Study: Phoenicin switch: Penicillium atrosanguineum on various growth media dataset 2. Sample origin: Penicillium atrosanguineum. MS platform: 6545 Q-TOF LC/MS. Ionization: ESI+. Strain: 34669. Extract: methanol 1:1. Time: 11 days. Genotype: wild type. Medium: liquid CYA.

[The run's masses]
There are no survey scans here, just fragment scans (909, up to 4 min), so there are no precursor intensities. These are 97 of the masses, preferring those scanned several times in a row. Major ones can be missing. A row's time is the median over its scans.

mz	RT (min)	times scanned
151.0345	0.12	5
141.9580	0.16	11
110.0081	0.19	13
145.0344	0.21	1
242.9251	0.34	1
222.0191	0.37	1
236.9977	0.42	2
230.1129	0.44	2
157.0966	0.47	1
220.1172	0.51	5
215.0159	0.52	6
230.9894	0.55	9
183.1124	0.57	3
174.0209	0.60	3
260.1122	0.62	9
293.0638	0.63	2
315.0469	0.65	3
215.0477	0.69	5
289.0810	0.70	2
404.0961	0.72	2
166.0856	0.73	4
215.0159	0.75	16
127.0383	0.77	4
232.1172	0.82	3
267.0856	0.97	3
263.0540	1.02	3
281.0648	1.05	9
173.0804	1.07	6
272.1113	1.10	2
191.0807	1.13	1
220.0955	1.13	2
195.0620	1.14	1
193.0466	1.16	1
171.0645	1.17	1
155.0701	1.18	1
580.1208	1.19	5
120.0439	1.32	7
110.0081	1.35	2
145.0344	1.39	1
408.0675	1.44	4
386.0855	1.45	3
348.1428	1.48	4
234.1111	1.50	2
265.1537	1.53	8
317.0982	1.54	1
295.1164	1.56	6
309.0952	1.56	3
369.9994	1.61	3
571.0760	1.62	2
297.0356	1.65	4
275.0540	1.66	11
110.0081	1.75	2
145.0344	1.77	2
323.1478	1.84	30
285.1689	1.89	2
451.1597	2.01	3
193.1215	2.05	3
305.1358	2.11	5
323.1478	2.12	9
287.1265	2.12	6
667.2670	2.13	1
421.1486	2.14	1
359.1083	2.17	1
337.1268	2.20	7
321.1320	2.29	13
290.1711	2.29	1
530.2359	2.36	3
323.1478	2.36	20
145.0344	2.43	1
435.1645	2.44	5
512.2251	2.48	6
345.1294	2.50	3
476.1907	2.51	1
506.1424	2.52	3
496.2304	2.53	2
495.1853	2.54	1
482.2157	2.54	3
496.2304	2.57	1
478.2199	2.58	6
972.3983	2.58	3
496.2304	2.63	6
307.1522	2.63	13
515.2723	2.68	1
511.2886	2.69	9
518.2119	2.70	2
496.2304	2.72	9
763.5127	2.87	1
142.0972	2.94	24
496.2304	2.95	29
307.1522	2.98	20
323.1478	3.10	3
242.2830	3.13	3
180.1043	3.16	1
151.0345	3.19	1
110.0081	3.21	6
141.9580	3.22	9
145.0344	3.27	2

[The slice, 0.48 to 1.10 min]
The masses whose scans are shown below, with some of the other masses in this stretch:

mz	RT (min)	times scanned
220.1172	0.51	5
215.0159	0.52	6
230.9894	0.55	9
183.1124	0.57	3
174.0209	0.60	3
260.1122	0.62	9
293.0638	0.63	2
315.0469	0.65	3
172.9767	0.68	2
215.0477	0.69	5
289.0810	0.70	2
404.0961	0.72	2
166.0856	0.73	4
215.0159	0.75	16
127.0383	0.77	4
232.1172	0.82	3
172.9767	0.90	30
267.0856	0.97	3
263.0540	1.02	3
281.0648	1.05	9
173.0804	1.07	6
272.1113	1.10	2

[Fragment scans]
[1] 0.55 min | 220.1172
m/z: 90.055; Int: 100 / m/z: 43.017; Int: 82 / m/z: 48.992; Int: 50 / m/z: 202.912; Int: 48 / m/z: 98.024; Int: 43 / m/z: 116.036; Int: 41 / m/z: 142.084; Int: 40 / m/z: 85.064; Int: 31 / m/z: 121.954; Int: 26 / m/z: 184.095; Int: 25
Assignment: [M+H]+ of C9H17NO5; best candidate, uncertain: pantothenic acid, CC(C)(CO)C(O)C(=O)NCCC(=O)O.
Structure candidates for C9H17NO5 [M+H]+, most likely first:
pantothenic acid, CC(C)(CO)C(O)C(=O)NCCC(=O)O: 0.58
2-[(2,4-dihydroxy-3,3-dimethylbutanoyl)amino]propanoic acid, CC(NC(=O)C(O)C(C)(C)CO)C(=O)O: 0.06
other: 0.36
Peak assignments:
m/z 184.095 C9H14NO3+ (loss of 2 H2O)
m/z 142.084 C7H12NO2+ (loss of C2H6O3)
m/z 116.036 C4H6NO3+
m/z 98.024 C4H4NO2+
m/z 90.055 C3H8NO2+
m/z 85.064 C5H9O+
m/z 43.017 C2H3O+

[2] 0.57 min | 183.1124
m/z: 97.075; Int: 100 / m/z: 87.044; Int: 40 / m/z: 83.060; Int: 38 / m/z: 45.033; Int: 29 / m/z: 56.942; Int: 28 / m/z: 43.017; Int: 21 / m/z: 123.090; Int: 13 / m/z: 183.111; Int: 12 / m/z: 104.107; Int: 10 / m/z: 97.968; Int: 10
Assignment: Tentative composition C9H15N2O2+.
Peak assignments:
m/z 183.111 C9H15N2O2+ precursor
m/z 123.090 C7H11N2+ (loss of C2H4O2)
m/z 97.075 C5H9N2+ (loss of C4H6O2)
m/z 87.044 C4H7O2+ (loss of C5H8N2)
m/z 83.060 C4H7N2+
m/z 45.033 C2H5O+
m/z 43.017 C2H3O+

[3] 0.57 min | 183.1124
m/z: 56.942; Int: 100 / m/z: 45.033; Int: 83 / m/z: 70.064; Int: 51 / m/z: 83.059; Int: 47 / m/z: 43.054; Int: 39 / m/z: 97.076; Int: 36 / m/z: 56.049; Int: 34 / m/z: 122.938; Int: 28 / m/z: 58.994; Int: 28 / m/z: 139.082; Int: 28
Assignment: Tentative composition C9H15N2O2+.
Peak assignments:
m/z 97.076 C5H9N2+ (loss of C4H6O2)
m/z 83.059 C4H7N2+
m/z 70.064 C4H8N+
m/z 56.049 C3H6N+
m/z 45.033 C2H5O+
m/z 43.054 C3H7+

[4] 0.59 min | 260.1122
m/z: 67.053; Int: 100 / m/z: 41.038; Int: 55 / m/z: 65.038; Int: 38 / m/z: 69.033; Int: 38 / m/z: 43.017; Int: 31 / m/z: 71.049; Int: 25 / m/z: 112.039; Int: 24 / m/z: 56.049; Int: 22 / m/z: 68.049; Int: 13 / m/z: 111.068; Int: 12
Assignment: Tentative composition C11H18NO6+.
Peak assignments:
m/z 112.039 C5H6NO2+
m/z 71.049 C4H7O+
m/z 69.033 C4H5O+
m/z 68.049 C4H6N+
m/z 67.053 C5H7+
m/z 65.038 C5H5+
m/z 56.049 C3H6N+
m/z 43.017 C2H3O+
m/z 41.038 C3H5+

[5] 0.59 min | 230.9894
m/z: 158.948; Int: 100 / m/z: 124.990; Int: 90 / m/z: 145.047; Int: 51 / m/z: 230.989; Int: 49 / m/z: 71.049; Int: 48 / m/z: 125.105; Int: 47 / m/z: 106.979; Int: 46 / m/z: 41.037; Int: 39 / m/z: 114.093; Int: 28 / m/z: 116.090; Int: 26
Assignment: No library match. No confident formula.

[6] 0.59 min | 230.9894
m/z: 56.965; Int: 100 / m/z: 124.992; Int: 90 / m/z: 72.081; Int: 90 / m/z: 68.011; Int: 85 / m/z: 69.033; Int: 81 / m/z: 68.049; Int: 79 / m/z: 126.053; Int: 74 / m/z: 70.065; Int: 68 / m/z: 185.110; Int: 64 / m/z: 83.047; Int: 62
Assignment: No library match. No confident formula. Low-mass fragments fit 68.011 C3H2NO+.

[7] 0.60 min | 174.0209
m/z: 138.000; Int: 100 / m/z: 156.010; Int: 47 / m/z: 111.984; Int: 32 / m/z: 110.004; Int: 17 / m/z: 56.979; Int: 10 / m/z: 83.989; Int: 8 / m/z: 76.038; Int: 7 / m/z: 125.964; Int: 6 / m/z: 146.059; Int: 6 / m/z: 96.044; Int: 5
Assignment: [M+H]+ of C6H7NO3S, probably 2-(1-hydroxyethyl)-1,3-thiazole-4-carboxylic acid, CC(O)c1nc(C(=O)O)cs1. Class: Azoles.
Structure candidates for C6H7NO3S [M+H]+, most likely first:
2-(1-hydroxyethyl)-1,3-thiazole-4-carboxylic acid, CC(O)c1nc(C(=O)O)cs1: 0.76
other: 0.24
Peak assignments:
m/z 156.010 C6H6NO2S+ (loss of H2O)
m/z 138.000 C6H4NOS+ (loss of 2 H2O)
m/z 125.964 C4NO2S+
m/z 111.984 C4H2NOS+ (loss of C2H6O2)
m/z 110.004 C5H4NS+ (loss of CH2O2 + H2O)
m/z 96.044 C5H6NO+ (loss of CH2O2S)
m/z 83.989 C3H2NS+ (loss of C3H6O3)
m/z 76.038 C2H6NO2+ (loss of C4H2OS)
m/z 56.979 C2HS+

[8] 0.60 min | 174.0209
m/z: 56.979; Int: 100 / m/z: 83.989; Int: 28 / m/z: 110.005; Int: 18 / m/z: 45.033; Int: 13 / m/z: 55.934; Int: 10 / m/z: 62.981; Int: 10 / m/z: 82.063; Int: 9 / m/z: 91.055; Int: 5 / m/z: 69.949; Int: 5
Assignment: [M+H]+ of C6H7NO3S, probably 2-(1-hydroxyethyl)-1,3-thiazole-4-carboxylic acid, CC(O)c1nc(C(=O)O)cs1. Class: Azoles.
Structure candidates for C6H7NO3S [M+H]+, most likely first:
2-(1-hydroxyethyl)-1,3-thiazole-4-carboxylic acid, CC(O)c1nc(C(=O)O)cs1: 0.71
other: 0.29
Peak assignments:
m/z 110.005 C5H4NS+ (loss of CH2O2 + H2O)
m/z 83.989 C3H2NS+ (loss of C3H6O3)
m/z 56.979 C2HS+
m/z 45.033 C2H5O+

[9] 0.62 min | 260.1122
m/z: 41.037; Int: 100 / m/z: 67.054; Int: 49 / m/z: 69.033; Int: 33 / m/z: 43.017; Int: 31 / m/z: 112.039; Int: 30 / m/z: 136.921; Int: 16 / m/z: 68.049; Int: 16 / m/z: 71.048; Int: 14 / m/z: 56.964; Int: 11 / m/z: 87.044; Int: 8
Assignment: Tentative composition C11H18NO6+.
Peak assignments:
m/z 112.039 C5H6NO2+
m/z 87.044 C4H7O2+
m/z 71.048 C4H7O+
m/z 69.033 C4H5O+
m/z 68.049 C4H6N+
m/z 67.054 C5H7+
m/z 43.017 C2H3O+
m/z 41.037 C3H5+

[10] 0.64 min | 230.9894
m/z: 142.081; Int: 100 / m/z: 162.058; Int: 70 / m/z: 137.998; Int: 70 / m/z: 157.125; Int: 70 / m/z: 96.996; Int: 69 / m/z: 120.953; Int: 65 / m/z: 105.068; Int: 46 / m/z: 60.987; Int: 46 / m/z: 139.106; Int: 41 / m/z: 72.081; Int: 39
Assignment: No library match. No confident formula.

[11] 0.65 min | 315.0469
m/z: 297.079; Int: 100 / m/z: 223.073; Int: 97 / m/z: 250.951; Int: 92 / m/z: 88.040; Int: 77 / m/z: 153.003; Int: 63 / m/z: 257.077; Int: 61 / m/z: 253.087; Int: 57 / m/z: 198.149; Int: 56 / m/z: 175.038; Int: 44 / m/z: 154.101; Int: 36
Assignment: Ion formula C14H12NaO7+; adduct and structure open. This ion alone may not settle the call.

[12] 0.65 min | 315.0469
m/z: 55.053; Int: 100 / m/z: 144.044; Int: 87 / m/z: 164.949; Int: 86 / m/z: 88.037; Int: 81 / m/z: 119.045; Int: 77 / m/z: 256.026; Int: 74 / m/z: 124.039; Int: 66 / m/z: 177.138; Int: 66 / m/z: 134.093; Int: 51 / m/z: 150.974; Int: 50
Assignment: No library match. No confident formula. Low-mass fragments fit 55.053 C4H7+.

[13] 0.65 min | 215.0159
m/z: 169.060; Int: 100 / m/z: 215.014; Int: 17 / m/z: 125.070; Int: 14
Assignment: Tentative composition C6H8NaO7+. A better scan would help confirm this. Much of the strong signal is not assigned to this ion.

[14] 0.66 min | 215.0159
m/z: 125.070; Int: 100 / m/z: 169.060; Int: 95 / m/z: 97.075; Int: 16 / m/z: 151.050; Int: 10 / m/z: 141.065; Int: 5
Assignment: Tentative composition C6H8NaO7+. A better scan would help confirm this. Much of the strong signal is not assigned to this ion.

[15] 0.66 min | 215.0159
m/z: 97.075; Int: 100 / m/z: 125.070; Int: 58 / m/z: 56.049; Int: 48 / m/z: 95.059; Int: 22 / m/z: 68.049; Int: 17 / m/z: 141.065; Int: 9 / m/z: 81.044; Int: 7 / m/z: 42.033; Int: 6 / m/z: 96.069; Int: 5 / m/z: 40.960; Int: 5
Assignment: Tentative composition C6H8NaO7+. A better scan would help confirm this. Much of the strong signal is not assigned to this ion.

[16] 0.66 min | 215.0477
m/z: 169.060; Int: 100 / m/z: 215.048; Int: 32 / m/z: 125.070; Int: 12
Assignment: Tentative composition C8H11N2O3S+.
Peak assignments:
m/z 215.048 C8H11N2O3S+ precursor
m/z 169.060 C7H9N2O3+ (loss of CH2S)
m/z 125.070 C6H9N2O+ (loss of C2H2O2S)

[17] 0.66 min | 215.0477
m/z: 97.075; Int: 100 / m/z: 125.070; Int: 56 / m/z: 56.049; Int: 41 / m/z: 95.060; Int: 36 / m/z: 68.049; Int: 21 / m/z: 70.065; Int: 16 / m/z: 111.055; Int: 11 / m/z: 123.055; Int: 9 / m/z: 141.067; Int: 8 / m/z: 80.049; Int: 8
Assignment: Tentative composition C8H11N2O3S+.
Peak assignments:
m/z 141.067 C6H9N2O2+ (loss of C2H2OS)
m/z 125.070 C6H9N2O+ (loss of C2H2O2S)
m/z 123.055 C6H7N2O+ (loss of C2H4O2S)
m/z 111.055 C5H7N2O+
m/z 97.075 C5H9N2+
m/z 95.060 C5H7N2+
m/z 80.049 C5H6N+
m/z 70.065 C4H8N+
m/z 68.049 C4H6N+
m/z 56.049 C3H6N+

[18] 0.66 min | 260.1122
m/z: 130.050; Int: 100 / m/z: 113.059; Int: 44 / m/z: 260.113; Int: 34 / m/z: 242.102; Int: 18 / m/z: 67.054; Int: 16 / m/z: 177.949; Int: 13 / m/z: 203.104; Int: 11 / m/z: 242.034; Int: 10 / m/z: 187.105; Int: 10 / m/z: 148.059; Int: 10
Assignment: Ion C11H18NO6+, likely [M+H]+ of C11H17NO6; structure open.
Peak assignments:
m/z 260.113 C11H18NO6+ precursor
m/z 242.102 C11H16NO5+ (loss of H2O)
m/z 148.059 C5H10NO4+
m/z 130.050 C5H8NO3+
m/z 113.059 C6H9O2+
m/z 67.054 C5H7+

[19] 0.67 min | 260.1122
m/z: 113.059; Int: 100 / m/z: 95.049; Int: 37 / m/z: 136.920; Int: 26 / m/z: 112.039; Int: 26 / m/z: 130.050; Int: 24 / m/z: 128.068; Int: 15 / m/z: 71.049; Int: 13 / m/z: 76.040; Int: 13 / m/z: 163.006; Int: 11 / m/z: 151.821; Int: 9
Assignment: Tentative composition C11H18NO6+.
Peak assignments:
m/z 130.050 C5H8NO3+
m/z 113.059 C6H9O2+
m/z 112.039 C5H6NO2+
m/z 95.049 C6H7O+
m/z 76.040 C2H6NO2+
m/z 71.049 C4H7O+

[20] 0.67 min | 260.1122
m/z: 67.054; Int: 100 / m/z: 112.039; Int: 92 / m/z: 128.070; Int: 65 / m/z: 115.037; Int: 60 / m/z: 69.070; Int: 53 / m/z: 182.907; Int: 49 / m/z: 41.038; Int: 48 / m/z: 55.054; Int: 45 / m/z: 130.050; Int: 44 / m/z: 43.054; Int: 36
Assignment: Tentative composition C11H18NO6+. A better scan would help confirm this.
Peak assignments:
m/z 130.050 C5H8NO3+
m/z 128.070 C6H10NO2+
m/z 112.039 C5H6NO2+
m/z 69.070 C5H9+
m/z 67.054 C5H7+
m/z 55.054 C4H7+
m/z 43.054 C3H7+
m/z 41.038 C3H5+

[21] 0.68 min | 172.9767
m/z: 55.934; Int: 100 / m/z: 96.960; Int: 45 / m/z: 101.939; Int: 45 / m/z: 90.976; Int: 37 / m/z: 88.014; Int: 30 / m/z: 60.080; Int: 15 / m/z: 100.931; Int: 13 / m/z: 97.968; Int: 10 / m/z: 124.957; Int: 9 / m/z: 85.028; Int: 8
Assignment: Likely inorganic or metal-containing ion.

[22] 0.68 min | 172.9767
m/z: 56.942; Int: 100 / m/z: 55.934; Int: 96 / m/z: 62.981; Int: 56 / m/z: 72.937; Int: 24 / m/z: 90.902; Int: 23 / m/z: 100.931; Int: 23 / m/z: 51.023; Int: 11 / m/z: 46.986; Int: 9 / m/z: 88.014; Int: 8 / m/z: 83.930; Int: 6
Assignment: Likely inorganic or metal-containing ion.

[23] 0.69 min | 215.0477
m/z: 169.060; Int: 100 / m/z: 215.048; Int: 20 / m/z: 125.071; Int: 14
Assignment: Tentative composition C8H11N2O3S+.
Peak assignments:
m/z 215.048 C8H11N2O3S+ precursor
m/z 169.060 C7H9N2O3+ (loss of CH2S)
m/z 125.071 C6H9N2O+ (loss of C2H2O2S)

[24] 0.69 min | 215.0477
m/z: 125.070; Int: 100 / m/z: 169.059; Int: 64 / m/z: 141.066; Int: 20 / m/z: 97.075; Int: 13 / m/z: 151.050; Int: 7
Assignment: Tentative composition C8H11N2O3S+.
Peak assignments:
m/z 169.059 C7H9N2O3+ (loss of CH2S)
m/z 151.050 C7H7N2O2+ (loss of CH4OS)
m/z 141.066 C6H9N2O2+ (loss of C2H2OS)
m/z 125.070 C6H9N2O+ (loss of C2H2O2S)
m/z 97.075 C5H9N2+

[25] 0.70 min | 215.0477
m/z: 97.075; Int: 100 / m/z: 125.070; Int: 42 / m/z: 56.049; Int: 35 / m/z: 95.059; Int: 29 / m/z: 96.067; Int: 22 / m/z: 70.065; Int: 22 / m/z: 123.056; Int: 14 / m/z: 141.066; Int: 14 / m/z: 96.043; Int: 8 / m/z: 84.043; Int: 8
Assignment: Tentative composition C8H11N2O3S+.
Peak assignments:
m/z 141.066 C6H9N2O2+ (loss of C2H2OS)
m/z 125.070 C6H9N2O+ (loss of C2H2O2S)
m/z 123.056 C6H7N2O+ (loss of C2H4O2S)
m/z 97.075 C5H9N2+
m/z 96.043 C5H6NO+
m/z 95.059 C5H7N2+
m/z 84.043 C4H6NO+
m/z 70.065 C4H8N+
m/z 56.049 C3H6N+

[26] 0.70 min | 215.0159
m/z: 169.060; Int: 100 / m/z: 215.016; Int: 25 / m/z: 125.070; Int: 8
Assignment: Tentative composition C6H8NaO7+. A better scan would help confirm this. Much of the strong signal is not assigned to this ion.

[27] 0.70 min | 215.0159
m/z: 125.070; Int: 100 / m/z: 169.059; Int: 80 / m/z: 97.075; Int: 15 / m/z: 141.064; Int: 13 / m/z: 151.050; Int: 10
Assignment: Tentative composition C6H8NaO7+. A better scan would help confirm this. Much of the strong signal is not assigned to this ion.

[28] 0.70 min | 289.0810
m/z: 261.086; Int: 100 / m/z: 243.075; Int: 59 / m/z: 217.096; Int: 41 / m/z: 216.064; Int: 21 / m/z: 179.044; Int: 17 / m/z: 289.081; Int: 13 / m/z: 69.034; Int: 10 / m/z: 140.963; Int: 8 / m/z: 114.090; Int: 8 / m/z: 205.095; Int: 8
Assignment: Ion C14H13N2O5+, likely [M+H]+ of C14H12N2O5; structure open.
Peak assignments:
m/z 289.081 C14H13N2O5+ precursor
m/z 261.086 C13H13N2O4+ (loss of CO)
m/z 243.075 C13H11N2O3+ (loss of CH2O2)
m/z 217.096 C12H13N2O2+ (loss of C2O3)
m/z 216.064 C12H10NO3+ (loss of C2H3NO2)
m/z 205.095 C11H13N2O2+ (loss of C3O3)
m/z 179.044 C8H7N2O3+
m/z 69.034 C4H5O+

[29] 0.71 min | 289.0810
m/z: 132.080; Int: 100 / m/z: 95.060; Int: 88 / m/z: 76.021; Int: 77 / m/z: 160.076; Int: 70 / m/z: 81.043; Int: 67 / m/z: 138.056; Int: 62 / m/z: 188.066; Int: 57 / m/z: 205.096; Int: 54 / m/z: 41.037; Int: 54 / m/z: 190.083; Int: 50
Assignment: Ion formula C14H13N2O5+; adduct and structure open. A better scan would help confirm this.
Peak assignments:
m/z 205.096 C11H13N2O2+ (loss of C3O3)
m/z 160.076 C10H10NO+
m/z 138.056 C7H8NO2+
m/z 132.080 C9H10N+
m/z 95.060 C5H7N2+
m/z 81.043 C4H5N2+
m/z 41.037 C3H5+

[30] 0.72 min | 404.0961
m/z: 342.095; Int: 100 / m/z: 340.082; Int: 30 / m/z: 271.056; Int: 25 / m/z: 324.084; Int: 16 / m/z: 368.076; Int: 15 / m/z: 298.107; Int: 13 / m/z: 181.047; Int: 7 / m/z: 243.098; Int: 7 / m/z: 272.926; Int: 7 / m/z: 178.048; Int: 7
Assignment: Likely metal adduct ion.

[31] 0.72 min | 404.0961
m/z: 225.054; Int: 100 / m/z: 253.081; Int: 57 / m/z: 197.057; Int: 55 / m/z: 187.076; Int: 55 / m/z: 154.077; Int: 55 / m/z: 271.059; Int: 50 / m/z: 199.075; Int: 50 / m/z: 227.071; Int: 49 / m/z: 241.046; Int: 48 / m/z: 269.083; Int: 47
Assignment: Tentative composition C19H18NO9+.
Peak assignments:
m/z 271.059 C15H11O5+
m/z 269.083 C16H13O4+
m/z 227.071 C14H11O3+
m/z 225.054 C14H9O3+
m/z 199.075 C13H11O2+
m/z 197.057 C13H9O2+
m/z 187.076 C12H11O2+

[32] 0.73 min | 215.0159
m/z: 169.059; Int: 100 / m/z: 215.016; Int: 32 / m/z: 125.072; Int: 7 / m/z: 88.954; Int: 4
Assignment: Tentative composition C6H8NaO7+. A better scan would help confirm this. Much of the strong signal is not assigned to this ion.

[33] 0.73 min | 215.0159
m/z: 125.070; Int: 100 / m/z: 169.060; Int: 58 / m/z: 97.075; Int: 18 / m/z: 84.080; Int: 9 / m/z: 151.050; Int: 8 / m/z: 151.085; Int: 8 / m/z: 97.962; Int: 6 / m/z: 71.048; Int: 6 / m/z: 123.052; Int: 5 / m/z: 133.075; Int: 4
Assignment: Tentative composition C6H8NaO7+. A better scan would help confirm this. Much of the strong signal is not assigned to this ion.

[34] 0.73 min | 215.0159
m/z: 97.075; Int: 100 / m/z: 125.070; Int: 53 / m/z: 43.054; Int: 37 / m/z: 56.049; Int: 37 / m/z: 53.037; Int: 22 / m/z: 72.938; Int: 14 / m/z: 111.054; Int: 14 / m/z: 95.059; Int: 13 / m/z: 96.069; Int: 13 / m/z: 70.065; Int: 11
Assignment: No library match. No confident formula.

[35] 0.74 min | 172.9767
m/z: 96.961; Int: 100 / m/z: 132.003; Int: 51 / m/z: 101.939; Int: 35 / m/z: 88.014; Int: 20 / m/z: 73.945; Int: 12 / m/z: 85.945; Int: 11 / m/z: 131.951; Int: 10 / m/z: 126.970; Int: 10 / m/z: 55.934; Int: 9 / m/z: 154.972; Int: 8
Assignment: Likely inorganic or metal-containing ion.

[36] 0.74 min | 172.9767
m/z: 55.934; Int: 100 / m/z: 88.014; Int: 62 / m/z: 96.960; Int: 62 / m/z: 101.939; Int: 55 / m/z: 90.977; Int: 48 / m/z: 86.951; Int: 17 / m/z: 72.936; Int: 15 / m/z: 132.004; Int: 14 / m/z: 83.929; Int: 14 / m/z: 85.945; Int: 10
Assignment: Likely inorganic or metal-containing ion.

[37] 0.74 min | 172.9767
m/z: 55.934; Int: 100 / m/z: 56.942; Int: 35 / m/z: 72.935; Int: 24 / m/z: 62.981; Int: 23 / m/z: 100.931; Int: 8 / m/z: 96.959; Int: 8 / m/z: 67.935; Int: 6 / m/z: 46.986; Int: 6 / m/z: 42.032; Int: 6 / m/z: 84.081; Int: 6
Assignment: Likely inorganic or metal-containing ion.

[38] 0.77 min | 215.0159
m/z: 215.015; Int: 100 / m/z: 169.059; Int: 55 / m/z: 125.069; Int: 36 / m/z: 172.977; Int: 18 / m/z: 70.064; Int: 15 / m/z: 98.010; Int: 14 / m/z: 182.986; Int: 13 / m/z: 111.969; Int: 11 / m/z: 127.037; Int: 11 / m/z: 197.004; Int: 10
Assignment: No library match. No confident formula. Neutral losses: H2O to 197.004.

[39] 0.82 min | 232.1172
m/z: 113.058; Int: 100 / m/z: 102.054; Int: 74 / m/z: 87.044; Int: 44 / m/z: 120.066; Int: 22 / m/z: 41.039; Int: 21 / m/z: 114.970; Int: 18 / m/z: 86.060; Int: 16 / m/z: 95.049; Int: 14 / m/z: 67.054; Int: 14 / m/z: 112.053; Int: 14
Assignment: Ion C10H18NO5+, likely [M+H]+ of C10H17NO5; structure open.
Structure candidates for C10H17NO5 [M+H]+, most likely first:
CC(=CC(=O)N(O)CCCC(=O)O)CCO (in silico): 0.18
other: 0.82
Peak assignments:
m/z 120.066 C4H10NO3+
m/z 113.058 C6H9O2+
m/z 102.054 C4H8NO2+
m/z 95.049 C6H7O+
m/z 87.044 C4H7O2+
m/z 86.060 C4H8NO+
m/z 67.054 C5H7+
m/z 41.039 C3H5+

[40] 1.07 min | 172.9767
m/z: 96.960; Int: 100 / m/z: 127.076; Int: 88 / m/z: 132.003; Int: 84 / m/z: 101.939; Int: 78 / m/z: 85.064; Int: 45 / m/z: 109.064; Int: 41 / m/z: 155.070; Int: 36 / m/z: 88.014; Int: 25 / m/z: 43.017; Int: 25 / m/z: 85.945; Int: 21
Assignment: Likely inorganic or metal-containing ion.

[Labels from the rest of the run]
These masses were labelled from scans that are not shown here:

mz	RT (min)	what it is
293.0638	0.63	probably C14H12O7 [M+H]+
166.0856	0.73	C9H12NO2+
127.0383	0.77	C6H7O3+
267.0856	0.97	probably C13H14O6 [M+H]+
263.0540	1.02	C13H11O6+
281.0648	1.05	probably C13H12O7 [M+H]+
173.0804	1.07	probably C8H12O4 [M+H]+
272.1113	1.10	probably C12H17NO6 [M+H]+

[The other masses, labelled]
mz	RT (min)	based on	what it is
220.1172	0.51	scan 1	tentatively pantothenic acid, C9H17NO5 [M+H]+
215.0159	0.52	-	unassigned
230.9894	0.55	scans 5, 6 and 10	unassigned
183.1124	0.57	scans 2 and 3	tentatively C9H15N2O2+
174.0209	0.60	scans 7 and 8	likely 2-(1-hydroxyethyl)-1,3-thiazole-4-carboxylic acid, C6H7NO3S [M+H]+
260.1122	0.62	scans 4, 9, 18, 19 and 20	probably C11H17NO6 [M+H]+
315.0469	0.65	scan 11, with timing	probably [M+Na]+ of the molecule that gives 293.0638 (C14H12O7)
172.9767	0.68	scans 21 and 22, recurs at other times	probably an inorganic or metal-containing ion (perhaps background, or a peak's tail)
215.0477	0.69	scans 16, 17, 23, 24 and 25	tentatively C8H11N2O3S+
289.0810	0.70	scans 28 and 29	probably C14H12N2O5 [M+H]+
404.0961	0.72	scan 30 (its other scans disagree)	probably a metal adduct ion
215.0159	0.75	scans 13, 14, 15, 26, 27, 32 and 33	tentatively C6H8NaO7+ (the spectrum may be mixed)
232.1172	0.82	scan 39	probably C10H17NO5 [M+H]+
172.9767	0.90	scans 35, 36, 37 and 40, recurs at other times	probably an inorganic or metal-containing ion (perhaps background, or a peak's tail)

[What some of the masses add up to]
- At 0.63 min, 2 masses probably come from one molecule, C14H12O7: 293.0638 [M+H]+ and 315.0469 [M+Na]+.